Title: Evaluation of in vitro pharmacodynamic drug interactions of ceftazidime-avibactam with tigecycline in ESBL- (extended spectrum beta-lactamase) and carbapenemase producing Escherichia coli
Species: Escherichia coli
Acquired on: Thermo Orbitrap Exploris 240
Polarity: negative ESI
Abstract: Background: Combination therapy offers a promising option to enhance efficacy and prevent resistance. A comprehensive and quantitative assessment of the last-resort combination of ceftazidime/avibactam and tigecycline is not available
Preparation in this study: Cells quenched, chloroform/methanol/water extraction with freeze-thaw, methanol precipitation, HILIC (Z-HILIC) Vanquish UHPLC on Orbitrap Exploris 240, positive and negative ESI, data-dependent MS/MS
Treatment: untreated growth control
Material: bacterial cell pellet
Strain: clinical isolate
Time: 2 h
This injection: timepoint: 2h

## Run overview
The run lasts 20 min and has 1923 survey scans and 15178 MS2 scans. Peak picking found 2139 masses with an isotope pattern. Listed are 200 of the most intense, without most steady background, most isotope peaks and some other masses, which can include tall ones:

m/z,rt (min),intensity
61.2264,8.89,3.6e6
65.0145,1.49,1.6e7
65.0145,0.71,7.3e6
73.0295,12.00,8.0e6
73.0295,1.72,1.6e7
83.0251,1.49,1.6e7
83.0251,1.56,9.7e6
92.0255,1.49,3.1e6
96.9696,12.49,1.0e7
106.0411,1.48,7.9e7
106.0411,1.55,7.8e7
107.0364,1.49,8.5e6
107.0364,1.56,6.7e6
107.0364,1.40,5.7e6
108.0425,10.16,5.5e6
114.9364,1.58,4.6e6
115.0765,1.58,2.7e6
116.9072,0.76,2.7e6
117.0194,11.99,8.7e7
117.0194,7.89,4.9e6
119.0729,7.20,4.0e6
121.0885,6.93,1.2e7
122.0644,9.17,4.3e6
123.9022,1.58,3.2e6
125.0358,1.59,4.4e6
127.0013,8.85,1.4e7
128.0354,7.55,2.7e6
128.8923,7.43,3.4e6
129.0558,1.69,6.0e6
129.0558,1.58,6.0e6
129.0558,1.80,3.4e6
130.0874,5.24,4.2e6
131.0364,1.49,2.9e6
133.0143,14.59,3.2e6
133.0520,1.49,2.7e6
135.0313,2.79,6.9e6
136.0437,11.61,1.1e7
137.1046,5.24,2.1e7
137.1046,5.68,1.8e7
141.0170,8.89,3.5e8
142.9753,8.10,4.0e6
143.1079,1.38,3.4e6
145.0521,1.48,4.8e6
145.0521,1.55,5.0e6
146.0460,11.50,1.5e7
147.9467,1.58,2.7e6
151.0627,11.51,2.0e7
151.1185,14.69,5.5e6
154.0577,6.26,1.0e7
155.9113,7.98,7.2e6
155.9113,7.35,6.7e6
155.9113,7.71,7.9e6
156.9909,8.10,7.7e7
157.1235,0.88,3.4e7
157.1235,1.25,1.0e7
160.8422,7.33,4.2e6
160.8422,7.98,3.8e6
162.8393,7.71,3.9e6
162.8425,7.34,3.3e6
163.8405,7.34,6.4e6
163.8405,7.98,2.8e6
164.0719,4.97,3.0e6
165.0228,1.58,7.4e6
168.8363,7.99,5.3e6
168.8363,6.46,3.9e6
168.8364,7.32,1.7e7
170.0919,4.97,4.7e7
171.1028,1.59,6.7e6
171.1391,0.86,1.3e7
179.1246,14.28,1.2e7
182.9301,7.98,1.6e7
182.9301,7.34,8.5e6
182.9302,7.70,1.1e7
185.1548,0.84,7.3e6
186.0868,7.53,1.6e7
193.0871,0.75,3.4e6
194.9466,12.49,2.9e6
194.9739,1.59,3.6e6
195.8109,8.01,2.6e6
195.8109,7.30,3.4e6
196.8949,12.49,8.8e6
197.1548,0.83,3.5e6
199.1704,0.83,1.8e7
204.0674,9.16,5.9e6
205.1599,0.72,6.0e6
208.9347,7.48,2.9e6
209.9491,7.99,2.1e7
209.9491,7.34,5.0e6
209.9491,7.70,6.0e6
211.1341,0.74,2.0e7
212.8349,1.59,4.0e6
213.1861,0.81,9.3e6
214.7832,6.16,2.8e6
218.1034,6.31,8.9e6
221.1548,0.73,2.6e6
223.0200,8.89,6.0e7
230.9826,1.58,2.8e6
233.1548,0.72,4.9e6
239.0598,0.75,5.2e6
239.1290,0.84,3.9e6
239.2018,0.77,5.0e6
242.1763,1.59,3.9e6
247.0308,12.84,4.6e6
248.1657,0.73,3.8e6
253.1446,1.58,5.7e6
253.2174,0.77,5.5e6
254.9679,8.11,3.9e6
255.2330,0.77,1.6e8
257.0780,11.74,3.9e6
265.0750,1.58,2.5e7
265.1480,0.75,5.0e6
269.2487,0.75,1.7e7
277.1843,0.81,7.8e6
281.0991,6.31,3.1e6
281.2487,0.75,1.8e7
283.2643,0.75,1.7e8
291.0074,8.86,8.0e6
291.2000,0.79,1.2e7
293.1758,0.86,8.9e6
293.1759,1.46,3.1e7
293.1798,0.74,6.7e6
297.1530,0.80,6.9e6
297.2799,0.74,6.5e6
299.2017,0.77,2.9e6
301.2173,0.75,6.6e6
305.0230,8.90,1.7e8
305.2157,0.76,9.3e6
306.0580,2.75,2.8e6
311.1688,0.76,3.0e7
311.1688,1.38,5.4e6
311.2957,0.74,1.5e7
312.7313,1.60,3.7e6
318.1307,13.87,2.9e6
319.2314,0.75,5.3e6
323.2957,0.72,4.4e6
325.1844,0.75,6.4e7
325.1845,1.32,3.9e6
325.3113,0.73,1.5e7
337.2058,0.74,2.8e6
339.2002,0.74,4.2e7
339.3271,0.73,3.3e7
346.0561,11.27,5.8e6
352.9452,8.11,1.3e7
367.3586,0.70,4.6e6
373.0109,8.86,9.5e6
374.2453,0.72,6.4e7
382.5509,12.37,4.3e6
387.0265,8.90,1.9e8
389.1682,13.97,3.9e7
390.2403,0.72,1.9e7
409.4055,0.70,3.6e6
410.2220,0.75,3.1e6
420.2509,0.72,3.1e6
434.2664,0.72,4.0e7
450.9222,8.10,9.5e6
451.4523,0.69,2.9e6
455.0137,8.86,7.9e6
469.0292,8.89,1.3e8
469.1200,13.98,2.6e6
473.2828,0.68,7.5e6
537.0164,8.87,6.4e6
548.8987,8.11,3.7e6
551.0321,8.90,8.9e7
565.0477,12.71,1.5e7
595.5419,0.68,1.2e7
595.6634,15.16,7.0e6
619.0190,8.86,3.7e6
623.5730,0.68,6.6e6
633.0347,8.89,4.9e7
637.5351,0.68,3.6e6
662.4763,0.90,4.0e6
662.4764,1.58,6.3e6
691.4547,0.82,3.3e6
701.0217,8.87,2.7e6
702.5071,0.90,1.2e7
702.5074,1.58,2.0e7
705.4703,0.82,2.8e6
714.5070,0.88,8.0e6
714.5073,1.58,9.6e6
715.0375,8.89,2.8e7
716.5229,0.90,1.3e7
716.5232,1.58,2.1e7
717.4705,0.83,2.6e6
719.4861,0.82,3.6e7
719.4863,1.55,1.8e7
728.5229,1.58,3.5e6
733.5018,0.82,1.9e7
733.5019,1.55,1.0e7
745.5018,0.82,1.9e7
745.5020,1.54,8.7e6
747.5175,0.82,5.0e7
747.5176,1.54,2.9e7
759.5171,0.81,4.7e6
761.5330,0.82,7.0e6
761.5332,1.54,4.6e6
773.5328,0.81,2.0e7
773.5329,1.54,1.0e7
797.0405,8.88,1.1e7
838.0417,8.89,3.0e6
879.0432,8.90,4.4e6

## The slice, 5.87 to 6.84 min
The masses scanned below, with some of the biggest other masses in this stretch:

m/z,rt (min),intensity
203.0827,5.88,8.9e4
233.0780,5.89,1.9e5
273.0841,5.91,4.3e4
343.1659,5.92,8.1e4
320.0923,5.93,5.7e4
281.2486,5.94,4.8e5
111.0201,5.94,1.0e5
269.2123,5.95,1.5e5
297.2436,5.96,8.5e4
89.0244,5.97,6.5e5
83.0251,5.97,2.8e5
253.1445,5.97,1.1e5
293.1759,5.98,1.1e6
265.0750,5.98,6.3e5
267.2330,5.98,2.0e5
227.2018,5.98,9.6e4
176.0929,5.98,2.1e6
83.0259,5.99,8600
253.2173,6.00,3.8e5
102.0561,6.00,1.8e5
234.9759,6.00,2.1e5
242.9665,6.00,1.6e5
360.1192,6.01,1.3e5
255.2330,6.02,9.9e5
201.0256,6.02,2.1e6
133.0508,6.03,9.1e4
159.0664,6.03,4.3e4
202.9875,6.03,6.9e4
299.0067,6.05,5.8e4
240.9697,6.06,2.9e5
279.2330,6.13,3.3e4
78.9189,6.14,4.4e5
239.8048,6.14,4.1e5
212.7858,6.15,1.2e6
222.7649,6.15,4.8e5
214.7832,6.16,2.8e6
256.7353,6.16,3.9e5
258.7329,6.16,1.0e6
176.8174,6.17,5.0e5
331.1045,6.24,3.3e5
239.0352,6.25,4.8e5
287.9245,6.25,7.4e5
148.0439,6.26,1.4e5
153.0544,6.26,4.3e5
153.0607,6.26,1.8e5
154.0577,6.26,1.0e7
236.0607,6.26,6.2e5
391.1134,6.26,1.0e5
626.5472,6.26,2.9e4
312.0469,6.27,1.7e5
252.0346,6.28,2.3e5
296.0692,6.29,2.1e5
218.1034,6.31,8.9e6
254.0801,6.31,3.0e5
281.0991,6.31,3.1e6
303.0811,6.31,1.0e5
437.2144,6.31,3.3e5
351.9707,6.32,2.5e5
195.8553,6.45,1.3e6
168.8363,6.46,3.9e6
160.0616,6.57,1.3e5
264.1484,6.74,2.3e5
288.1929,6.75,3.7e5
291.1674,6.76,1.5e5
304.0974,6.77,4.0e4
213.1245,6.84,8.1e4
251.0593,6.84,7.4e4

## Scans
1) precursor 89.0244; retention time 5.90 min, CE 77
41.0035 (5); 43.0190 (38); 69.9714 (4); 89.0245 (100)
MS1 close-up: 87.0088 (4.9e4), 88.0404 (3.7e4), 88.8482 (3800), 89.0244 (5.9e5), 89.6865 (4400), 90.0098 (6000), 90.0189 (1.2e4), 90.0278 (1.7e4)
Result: Composition C3H5O3-; not identified further. Confidence 1.00.
Peak formulas, by exact mass: m/z 41.0035 C2HO- (loss of CH4O2) | m/z 43.0190 C2H3O- (loss of CH2O2) | m/z 89.0245 precursor

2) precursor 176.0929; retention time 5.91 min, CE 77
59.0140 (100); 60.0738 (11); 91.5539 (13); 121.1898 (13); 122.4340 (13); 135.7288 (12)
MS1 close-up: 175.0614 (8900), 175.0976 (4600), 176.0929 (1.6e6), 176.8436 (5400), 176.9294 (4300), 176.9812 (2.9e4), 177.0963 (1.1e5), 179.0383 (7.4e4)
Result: Composition C7H14NO4-; not identified further. A better scan would help confirm this. Confidence 0.97.
Peak formulas, by exact mass: m/z 59.0140 C2H3O2-

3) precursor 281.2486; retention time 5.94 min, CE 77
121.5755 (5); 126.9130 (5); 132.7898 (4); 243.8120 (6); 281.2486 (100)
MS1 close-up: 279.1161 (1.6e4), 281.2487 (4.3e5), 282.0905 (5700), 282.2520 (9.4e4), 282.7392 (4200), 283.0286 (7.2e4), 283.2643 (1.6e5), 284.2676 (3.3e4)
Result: Composition C18H33O2-; not identified further. A better scan would help confirm this.

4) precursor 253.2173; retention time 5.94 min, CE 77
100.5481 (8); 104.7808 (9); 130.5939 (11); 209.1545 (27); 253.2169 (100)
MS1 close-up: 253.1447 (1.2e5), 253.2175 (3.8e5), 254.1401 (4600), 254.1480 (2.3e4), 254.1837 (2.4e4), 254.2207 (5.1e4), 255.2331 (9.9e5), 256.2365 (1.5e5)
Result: Composition C16H29O2-; not identified further. A better scan would help confirm this.

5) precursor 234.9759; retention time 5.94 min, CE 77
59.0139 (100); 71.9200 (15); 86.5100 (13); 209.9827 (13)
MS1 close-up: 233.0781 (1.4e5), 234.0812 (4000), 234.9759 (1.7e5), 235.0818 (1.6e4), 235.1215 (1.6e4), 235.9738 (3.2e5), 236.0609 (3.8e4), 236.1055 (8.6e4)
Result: Likely inorganic or metal-containing ion. A better scan would help confirm this. Confidence 0.78.

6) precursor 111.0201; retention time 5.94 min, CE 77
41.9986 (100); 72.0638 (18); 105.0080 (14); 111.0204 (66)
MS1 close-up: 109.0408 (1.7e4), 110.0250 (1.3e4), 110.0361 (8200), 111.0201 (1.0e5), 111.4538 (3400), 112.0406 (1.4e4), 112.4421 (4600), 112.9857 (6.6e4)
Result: Composition C4H3N2O2-; not identified further. Confidence 1.00.
Peak formulas, by exact mass: m/z 41.9986 CNO- (loss of C3H3NO) | m/z 111.0204 precursor

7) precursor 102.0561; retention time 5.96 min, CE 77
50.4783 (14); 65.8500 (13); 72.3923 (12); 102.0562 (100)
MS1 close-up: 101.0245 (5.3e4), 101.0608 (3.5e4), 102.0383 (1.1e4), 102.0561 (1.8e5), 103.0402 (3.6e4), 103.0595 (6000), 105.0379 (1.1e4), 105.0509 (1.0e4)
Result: Ion formula probably C4H8NO2-. A better scan would help confirm this.

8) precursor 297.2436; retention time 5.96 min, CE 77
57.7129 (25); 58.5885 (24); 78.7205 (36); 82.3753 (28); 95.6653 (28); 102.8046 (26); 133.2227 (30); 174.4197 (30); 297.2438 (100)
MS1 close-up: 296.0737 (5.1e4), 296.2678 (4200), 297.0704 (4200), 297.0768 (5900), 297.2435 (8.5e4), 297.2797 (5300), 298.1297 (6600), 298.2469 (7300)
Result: Ion formula probably C18H33O3-. A better scan would help confirm this. Much of the strong signal is not assigned to this ion.

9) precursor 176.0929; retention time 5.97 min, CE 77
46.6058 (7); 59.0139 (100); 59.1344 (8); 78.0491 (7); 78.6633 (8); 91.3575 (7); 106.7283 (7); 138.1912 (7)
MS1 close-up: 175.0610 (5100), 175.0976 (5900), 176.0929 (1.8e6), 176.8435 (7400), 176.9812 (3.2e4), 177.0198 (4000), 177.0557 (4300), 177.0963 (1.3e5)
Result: Composition C7H14NO4-; not identified further. A better scan would help confirm this. Confidence 0.97.
Peak formulas, by exact mass: m/z 59.0139 C2H3O2-

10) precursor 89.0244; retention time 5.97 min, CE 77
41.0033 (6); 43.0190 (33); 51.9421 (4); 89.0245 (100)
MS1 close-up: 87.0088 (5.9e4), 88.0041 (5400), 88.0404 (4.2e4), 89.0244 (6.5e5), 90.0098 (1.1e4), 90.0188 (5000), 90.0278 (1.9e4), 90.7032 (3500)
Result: Composition C3H5O3-; not identified further. Confidence 1.00.
Peak formulas, by exact mass: m/z 41.0033 C2HO- (loss of CH4O2) | m/z 43.0190 C2H3O- (loss of CH2O2) | m/z 89.0245 precursor

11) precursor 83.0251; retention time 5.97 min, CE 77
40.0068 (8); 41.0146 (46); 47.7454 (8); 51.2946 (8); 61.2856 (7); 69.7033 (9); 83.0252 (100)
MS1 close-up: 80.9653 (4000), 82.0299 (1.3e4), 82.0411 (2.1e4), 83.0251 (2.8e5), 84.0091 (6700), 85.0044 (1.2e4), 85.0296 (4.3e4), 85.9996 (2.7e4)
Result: C3H3N2O-; most likely C3H4N2O as [M-H]-. No structure assigned. Confidence 0.98.
Ranked candidates for C3H4N2O [M-H]-: 0.45 N-cyanoacetamide, CC(=O)NC#N | 0.55 not listed

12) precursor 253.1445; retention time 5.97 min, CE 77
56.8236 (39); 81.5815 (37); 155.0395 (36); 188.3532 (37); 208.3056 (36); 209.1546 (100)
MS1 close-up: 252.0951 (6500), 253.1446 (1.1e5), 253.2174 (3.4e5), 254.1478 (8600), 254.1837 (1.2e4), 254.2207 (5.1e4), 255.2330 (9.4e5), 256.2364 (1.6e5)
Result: Composition C14H21O4-; not identified further. A better scan would help confirm this. The spectrum may be mixed.

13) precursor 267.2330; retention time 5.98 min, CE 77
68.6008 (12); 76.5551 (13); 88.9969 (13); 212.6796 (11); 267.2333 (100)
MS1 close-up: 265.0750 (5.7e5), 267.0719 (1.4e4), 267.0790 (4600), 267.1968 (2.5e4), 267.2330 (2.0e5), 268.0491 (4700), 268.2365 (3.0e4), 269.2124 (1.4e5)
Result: Ion formula probably C17H31O2-. A better scan would help confirm this.

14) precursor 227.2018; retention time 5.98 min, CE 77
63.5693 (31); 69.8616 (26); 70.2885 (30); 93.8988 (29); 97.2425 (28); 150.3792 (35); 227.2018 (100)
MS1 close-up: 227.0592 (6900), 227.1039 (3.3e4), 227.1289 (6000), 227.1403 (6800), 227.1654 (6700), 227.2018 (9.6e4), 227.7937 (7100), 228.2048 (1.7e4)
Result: Composition C14H27O2-; not identified further. A better scan would help confirm this. Much of the strong signal is not assigned to this ion.

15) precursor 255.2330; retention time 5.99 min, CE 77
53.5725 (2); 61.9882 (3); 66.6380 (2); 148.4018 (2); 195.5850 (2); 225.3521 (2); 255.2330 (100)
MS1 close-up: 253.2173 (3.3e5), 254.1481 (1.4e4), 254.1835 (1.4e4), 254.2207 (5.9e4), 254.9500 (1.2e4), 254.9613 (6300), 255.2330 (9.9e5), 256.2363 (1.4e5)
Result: Composition C16H31O2-; not identified further. A better scan would help confirm this.

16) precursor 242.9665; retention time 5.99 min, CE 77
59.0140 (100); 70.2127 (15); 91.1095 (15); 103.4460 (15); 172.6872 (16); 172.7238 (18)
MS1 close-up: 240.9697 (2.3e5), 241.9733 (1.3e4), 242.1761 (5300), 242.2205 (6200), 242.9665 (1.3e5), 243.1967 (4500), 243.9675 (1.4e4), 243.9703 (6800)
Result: C9H8BrO3-; most likely C9H9BrO3 as [M-H]-. No structure assigned. A better scan would help confirm this. Confidence 0.82.
Ranked candidates for C9H9BrO3 [M-H]-: 0.15 (3-bromo-4-hydroxyphenyl)methyl acetate, CC(=O)OCc1ccc(O)c(Br)c1 | 0.03 (3-bromo-2-hydroxyphenyl)methyl acetate, CC(=O)OCc1cccc(Br)c1O | 0.82 not listed
Peak formulas, by exact mass: m/z 59.0140 C2H3O2-

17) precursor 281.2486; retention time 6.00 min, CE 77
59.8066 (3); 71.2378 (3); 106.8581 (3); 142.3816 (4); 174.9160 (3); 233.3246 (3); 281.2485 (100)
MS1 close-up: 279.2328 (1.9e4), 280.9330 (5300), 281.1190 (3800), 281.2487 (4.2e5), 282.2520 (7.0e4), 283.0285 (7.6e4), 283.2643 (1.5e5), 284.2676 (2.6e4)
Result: Composition C18H33O2-; not identified further. A better scan would help confirm this.

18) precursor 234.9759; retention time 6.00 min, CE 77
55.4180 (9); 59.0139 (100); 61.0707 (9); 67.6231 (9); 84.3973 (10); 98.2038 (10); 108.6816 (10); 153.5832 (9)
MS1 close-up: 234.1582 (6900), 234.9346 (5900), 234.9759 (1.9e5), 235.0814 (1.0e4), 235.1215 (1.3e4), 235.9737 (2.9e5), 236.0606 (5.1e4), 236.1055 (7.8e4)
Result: Likely inorganic or metal-containing ion. A better scan would help confirm this. Confidence 0.78.

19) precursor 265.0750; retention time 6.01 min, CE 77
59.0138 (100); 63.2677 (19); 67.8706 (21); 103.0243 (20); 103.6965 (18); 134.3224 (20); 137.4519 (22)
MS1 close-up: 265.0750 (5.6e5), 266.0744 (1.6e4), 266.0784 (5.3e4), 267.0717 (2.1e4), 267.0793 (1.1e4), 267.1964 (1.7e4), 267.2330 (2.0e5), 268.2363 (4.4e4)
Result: Ion formula probably C10H17O6S-. A better scan would help confirm this. Much of the strong signal is not assigned to this ion.

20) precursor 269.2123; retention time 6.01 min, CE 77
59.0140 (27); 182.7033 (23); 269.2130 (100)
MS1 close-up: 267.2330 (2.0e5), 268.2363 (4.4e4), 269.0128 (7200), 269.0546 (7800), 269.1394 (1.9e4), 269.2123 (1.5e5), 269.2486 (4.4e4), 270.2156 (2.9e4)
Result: Ion formula probably C16H29O3-. A better scan would help confirm this. Confidence 0.82.
Peak formulas, by exact mass: m/z 59.0140 C2H3O2- | m/z 269.2130 precursor

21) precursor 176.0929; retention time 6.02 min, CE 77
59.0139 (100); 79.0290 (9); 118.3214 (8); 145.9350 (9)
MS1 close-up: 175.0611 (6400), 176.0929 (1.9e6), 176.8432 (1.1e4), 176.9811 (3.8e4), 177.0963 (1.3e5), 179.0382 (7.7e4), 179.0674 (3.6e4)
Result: Composition C7H14NO4-; not identified further. Confidence 0.98.
Peak formulas, by exact mass: m/z 59.0139 C2H3O2-

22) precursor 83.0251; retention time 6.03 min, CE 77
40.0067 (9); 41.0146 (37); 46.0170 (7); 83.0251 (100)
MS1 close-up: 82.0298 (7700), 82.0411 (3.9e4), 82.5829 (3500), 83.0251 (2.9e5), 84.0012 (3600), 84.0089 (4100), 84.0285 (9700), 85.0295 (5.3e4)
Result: C3H3N2O-; most likely C3H4N2O as [M-H]-. No structure assigned. Confidence 0.97.

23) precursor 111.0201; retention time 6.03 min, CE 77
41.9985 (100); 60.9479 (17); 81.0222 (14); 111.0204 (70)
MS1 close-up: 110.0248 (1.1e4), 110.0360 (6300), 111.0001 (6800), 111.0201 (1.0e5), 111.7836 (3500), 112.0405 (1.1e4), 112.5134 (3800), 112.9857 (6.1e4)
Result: Composition C4H3N2O2-; not identified further. Confidence 0.99.
Peak formulas, by exact mass: m/z 41.9985 CNO- (loss of C3H3NO) | m/z 111.0204 precursor

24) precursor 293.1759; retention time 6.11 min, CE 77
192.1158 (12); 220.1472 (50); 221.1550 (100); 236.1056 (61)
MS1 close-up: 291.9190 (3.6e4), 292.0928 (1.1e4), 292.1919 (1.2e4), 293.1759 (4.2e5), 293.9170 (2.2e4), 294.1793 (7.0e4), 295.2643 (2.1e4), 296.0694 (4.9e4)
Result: C17H25O4-; most likely C17H26O4 as [M-H]-. No structure assigned. Confidence 0.97.
Ranked candidates for C17H26O4 [M-H]-: 0.36 CC(C)(C)C1=CC(O)(CCC(=O)O)C=C(C(C)(C)C)C1=O | 0.04 CCOC(=O)C1=CC(O)(C(C)(C)C)C(=O)C(C(C)(C)C)=C1 | 0.04 (3,5-ditert-butyl-4-hydroxyphenyl) 3-hydroxypropanoate, CC(C)(C)c1cc(OC(=O)CCO)cc(C(C)(C)C)c1O | 0.56 not listed
Peak formulas, by exact mass: m/z 192.1158 C12H16O2-• | m/z 220.1472 C14H20O2-• | m/z 221.1550 C14H21O2- (loss of C3H4O2) | m/z 236.1056 C13H16O4-•

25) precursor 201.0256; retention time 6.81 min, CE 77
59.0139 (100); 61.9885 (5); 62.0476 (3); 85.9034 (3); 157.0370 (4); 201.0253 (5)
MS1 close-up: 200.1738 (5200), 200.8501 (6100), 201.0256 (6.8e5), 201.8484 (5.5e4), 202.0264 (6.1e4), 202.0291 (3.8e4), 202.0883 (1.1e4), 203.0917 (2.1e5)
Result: Candidate ion formulas, none certain: C5H13O4S2-, score 0.13.

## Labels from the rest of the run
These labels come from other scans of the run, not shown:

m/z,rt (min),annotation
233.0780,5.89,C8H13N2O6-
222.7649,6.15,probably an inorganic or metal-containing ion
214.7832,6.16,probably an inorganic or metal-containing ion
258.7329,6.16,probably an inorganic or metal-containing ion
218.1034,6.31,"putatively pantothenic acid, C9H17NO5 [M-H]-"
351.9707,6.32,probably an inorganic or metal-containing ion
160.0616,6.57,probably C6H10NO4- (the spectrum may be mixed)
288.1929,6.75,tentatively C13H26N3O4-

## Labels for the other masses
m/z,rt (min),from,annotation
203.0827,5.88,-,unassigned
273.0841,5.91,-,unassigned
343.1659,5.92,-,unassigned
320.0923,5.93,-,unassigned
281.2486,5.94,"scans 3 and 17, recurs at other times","probably C18H33O2- (perhaps background, or a peak's tail)"
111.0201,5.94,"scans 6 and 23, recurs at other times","C4H3N2O2- (perhaps background, or a peak's tail)"
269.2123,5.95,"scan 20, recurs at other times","tentatively C16H29O3- (perhaps background, or a peak's tail)"
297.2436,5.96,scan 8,tentatively C18H33O3- (the spectrum may be mixed)
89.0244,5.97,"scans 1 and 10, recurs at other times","C3H5O3- (perhaps background, or a peak's tail)"
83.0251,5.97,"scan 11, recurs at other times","probably C3H4N2O [M-H]- (perhaps background, or a peak's tail)"
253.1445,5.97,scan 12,probably C14H21O4- (the spectrum may be mixed)
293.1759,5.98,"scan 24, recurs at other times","probably C17H26O4 [M-H]- (perhaps background, or a peak's tail)"
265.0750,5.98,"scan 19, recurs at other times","tentatively C10H17O6S- (the spectrum may be mixed) (perhaps background, or a peak's tail)"
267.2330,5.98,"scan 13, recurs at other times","tentatively C17H31O2- (perhaps background, or a peak's tail)"
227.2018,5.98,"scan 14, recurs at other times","probably C14H27O2- (the spectrum may be mixed) (perhaps background, or a peak's tail)"
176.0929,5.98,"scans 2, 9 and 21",probably C7H14NO4-
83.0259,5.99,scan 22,probably C3H4N2O [M-H]-
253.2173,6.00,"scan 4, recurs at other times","probably C16H29O2- (perhaps background, or a peak's tail)"
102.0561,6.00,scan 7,tentatively C4H8NO2-
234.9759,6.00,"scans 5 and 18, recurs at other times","probably an inorganic or metal-containing ion (perhaps background, or a peak's tail)"
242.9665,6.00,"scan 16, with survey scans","probably an isotope peak of 240.9697, and not the ion that its scan alone suggests"
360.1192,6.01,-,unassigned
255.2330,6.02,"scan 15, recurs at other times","probably C16H31O2- (perhaps background, or a peak's tail)"
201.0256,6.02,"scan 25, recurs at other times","unassigned (perhaps background, or a peak's tail)"
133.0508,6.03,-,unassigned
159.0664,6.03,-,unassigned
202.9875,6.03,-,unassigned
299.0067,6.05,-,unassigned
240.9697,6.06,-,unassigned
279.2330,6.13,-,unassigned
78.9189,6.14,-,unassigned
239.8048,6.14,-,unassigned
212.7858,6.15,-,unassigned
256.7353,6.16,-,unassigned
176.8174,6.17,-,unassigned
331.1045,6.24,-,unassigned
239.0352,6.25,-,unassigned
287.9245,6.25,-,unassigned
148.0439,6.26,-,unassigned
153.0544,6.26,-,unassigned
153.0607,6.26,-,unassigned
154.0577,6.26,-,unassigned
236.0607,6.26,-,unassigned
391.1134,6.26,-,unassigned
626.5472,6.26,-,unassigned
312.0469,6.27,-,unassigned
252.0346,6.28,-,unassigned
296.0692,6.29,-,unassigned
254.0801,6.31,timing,probably [M+Cl]- of the molecule that gives 218.1034 (putatively pantothenic acid)
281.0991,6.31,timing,probably [M+NO3]- of the molecule that gives 218.1034 (putatively pantothenic acid)
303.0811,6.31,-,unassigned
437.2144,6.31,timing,probably [2M-H]- of the molecule that gives 218.1034 (putatively pantothenic acid)
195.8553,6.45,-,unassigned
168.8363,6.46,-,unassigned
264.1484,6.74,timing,probably [M+Cl]- of the molecule that gives 288.1929 (tentatively C11H23N3O2)
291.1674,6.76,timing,probably [M+NO3]- of the molecule that gives 288.1929 (tentatively C11H23N3O2)
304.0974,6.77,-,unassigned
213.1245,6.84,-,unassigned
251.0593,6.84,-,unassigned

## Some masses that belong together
- At 6.31 min, 4 masses probably come from one molecule, putatively pantothenic acid (C9H17NO5): 218.1034 [M-H]-, 254.0801 [M+Cl]-, 281.0991 [M+NO3]- and 437.2144 [2M-H]-.
- At 6.75 min, 3 masses probably come from one molecule, C11H23N3O2: 288.1929 [M+CH3COO]-, 264.1484 [M+Cl]- and 291.1674 [M+NO3]-.